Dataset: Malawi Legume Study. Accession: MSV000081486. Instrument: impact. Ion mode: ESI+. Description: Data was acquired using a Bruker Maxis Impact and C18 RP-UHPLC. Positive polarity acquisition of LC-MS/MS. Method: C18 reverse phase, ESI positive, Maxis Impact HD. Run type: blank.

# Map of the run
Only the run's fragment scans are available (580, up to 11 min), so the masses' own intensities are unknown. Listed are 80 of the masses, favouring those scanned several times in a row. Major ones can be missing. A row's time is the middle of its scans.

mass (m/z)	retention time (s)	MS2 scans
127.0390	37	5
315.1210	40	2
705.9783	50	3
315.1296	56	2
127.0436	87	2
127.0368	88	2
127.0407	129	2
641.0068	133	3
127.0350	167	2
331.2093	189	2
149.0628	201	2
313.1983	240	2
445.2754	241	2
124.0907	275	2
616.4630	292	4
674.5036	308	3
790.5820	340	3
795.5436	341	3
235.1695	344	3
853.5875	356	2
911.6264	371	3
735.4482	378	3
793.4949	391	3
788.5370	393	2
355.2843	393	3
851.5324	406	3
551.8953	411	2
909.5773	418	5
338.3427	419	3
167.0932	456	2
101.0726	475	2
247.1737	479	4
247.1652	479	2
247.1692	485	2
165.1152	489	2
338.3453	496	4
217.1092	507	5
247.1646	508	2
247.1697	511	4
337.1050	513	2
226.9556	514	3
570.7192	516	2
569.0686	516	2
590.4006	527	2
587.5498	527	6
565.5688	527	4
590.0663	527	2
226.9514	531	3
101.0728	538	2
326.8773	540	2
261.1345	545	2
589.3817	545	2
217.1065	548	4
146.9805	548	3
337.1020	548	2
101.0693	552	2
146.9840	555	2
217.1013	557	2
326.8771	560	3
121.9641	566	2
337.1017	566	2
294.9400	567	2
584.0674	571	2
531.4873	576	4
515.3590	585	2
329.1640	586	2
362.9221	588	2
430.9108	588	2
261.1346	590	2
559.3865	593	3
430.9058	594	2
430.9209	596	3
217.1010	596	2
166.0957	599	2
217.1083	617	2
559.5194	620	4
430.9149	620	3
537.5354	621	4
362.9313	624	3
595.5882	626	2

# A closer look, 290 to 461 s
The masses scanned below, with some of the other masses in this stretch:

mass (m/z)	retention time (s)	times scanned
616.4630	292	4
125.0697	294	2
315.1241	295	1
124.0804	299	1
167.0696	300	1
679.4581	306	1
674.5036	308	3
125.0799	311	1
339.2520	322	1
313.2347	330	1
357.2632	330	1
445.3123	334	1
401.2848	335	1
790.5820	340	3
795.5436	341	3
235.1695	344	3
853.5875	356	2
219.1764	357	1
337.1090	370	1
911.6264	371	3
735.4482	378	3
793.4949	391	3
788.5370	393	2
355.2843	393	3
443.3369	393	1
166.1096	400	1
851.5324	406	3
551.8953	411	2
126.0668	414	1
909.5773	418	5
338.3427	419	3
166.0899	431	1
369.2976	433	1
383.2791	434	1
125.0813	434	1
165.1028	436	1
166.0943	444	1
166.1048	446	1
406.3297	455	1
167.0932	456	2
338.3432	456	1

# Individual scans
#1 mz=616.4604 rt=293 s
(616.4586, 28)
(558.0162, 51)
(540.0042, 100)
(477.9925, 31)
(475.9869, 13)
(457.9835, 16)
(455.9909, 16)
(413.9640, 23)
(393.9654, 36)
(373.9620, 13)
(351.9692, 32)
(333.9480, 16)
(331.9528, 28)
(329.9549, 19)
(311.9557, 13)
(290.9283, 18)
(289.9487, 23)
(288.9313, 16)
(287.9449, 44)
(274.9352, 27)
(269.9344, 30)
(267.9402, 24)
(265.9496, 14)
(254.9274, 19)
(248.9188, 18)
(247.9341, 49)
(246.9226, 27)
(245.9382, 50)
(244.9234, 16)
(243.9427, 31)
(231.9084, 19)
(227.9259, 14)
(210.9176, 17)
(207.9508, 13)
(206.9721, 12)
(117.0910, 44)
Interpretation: Ion formula probably C30H66NO11+. This scan alone may not settle the call. Some main peaks are unassigned, so the spectrum may be mixed.

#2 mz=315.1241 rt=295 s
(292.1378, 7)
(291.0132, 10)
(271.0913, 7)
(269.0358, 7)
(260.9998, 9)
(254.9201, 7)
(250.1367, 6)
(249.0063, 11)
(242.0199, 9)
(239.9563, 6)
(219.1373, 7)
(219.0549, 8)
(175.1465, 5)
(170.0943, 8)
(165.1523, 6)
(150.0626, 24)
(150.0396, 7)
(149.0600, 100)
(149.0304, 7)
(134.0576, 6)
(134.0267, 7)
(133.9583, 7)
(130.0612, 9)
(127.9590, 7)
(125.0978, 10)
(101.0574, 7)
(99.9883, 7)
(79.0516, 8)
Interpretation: Likely Diethylene glycol dibenzoate, O=C(OCCOCCOC(=O)c1ccccc1)c1ccccc1 (C18H18O5, [M+H]+). This scan alone may not settle the call.
Candidates for C18H18O5 [M+H]+, with the chance of each:
- Diethylene glycol dibenzoate, O=C(OCCOCCOC(=O)c1ccccc1)c1ccccc1: 0.75
- other: 0.25

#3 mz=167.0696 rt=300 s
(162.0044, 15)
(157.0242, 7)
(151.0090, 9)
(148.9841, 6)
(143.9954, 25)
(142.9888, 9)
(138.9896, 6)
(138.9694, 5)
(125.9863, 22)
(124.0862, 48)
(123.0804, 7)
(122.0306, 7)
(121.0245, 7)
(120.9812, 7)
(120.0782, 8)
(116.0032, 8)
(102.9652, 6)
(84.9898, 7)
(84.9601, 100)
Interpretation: Ion formula probably C9H11O3+. Some main peaks are unassigned, so the spectrum may be mixed.

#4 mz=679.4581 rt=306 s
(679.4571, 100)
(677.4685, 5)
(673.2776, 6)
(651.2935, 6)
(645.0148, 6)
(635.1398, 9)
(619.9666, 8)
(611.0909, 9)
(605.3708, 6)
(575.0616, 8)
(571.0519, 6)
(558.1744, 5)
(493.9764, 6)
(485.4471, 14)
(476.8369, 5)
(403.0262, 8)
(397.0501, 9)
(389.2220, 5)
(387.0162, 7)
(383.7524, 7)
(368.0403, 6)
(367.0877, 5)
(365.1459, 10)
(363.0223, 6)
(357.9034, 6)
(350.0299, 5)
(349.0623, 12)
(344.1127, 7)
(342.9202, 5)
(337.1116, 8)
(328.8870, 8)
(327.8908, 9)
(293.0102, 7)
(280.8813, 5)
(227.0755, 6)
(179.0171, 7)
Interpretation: Ion formula probably C33H68NaO12+. Another ion of the same compound would help confirm this.

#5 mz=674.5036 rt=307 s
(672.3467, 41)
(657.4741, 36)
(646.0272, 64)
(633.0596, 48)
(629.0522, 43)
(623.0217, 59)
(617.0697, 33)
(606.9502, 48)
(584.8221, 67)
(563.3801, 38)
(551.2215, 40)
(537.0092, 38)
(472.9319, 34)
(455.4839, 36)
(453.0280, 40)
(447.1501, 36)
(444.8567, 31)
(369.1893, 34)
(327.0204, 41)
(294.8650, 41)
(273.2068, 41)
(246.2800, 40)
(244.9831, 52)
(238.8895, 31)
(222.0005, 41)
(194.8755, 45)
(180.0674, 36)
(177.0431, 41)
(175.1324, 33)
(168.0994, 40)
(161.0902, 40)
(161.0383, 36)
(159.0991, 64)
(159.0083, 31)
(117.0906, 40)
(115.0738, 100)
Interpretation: Neutral losses: NH3 to 657.4741. Ion formula probably C33H72NO12+. This scan alone may not settle the call. Some main peaks are unassigned, so the spectrum may be mixed.

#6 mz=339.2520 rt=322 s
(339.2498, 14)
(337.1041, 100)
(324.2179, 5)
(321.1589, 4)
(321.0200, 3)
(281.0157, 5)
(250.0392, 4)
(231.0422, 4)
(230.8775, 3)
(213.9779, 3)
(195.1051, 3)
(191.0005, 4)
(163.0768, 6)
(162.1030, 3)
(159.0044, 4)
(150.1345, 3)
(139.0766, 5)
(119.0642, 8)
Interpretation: Ion formula probably C18H36NaO4+. This scan alone may not settle the call. Some main peaks are unassigned, so the spectrum may be mixed.

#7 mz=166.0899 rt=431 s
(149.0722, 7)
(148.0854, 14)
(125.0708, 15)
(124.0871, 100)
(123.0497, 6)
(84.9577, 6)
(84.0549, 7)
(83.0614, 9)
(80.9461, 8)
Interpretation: Unassigned.

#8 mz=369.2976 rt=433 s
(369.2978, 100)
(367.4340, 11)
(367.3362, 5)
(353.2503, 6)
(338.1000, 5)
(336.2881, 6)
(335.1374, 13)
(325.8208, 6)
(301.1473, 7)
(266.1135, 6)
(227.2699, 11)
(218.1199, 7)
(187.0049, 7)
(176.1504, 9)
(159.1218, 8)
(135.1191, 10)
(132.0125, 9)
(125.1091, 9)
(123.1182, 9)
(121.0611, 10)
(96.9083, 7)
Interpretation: Ion formula probably C22H41O4+. This scan alone may not settle the call.

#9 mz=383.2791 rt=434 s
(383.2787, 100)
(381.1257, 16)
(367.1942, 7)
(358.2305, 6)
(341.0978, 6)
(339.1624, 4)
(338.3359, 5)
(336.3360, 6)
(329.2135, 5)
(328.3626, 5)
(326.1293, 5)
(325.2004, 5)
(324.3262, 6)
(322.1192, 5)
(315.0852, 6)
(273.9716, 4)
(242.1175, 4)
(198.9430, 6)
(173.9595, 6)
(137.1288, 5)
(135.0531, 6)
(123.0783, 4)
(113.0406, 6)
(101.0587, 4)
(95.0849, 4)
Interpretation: Ion formula probably C22H39O5+. This scan alone may not settle the call.

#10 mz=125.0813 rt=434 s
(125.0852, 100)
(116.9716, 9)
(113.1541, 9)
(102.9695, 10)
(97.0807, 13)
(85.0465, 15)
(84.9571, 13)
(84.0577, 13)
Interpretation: Ion formula probably C5H9N4+. This scan alone may not settle the call.

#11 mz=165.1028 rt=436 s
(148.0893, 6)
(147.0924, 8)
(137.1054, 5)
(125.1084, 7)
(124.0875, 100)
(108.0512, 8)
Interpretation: Small ions: 125.1084 C7H13N2+. Tentative formulas, best first: C9H13N2O+ 0.86. If right, neutral C9H12N2O, [M+H]+.

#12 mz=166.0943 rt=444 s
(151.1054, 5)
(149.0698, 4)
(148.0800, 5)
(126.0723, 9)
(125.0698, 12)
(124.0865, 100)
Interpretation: Tentative formulas, best first: C6H13N3NaO+ 0.20.

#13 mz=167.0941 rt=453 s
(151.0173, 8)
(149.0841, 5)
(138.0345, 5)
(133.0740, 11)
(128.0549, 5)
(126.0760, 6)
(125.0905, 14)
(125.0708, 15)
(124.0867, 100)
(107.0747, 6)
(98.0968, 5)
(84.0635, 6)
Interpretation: Tentative formulas, best first: C7H11N4O+ 0.18.

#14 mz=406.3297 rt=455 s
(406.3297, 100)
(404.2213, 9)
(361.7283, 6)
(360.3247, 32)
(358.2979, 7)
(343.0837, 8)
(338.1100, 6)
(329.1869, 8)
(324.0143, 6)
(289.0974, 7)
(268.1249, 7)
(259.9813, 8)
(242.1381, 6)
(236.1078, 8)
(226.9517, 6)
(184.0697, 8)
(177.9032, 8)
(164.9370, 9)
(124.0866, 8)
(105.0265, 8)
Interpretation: Neutral losses: CH2O2 to 360.3247. Ion formula probably C25H44NO3+. This scan alone may not settle the call.

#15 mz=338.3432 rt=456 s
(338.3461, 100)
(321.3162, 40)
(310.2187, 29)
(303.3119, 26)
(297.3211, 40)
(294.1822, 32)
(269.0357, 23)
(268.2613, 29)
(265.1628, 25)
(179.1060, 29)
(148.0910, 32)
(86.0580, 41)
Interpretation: Neutral losses: NH3 to 321.3162. Ion formula probably C22H44NO+. This scan alone may not settle the call.

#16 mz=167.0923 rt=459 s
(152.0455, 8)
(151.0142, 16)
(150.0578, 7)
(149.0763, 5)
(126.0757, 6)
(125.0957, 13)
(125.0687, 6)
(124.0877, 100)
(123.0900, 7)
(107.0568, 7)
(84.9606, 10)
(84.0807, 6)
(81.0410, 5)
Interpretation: Ion formula probably C7H11N4O+. This scan alone may not settle the call.
Candidates for C7H10N4O [M+H]+, with the chance of each:
- (2,6-dimethylpyrimidin-4-yl)urea, Cc1cc(NC(N)=O)nc(C)n1: 0.11
- other: 0.89

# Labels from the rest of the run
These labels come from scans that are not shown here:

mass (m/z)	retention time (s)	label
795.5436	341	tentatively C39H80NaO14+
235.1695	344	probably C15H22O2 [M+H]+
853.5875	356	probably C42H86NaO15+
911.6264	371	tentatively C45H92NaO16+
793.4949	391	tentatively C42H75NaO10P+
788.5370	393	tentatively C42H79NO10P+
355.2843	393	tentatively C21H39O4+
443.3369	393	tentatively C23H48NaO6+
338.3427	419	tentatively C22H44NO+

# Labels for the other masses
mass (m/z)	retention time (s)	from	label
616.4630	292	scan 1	tentatively C30H66NO11+ (the spectrum may be mixed)
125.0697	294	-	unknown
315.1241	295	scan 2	likely Diethylene glycol dibenzoate, C18H18O5 [M+H]+, usually a lab contaminant
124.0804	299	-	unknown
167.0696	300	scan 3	tentatively C9H11O3+ (the spectrum may be mixed)
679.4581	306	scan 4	tentatively C33H68NaO12+
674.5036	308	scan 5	tentatively C33H72NO12+ (the spectrum may be mixed)
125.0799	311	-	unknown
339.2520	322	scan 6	tentatively C18H36NaO4+ (the spectrum may be mixed)
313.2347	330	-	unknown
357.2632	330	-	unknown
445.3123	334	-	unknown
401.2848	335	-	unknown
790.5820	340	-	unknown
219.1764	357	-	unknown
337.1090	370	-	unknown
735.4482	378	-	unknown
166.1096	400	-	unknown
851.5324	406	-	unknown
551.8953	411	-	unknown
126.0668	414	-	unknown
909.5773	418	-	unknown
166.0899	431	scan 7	unknown
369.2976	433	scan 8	tentatively C22H41O4+
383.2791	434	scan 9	tentatively C22H39O5+
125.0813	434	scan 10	tentatively C5H9N4+
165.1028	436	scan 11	unknown
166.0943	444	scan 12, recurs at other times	unknown (perhaps background, or a peak's tail)
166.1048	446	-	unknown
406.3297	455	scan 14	tentatively C25H44NO3+
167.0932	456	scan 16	tentatively C7H11N4O+
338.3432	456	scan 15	tentatively C22H44NO+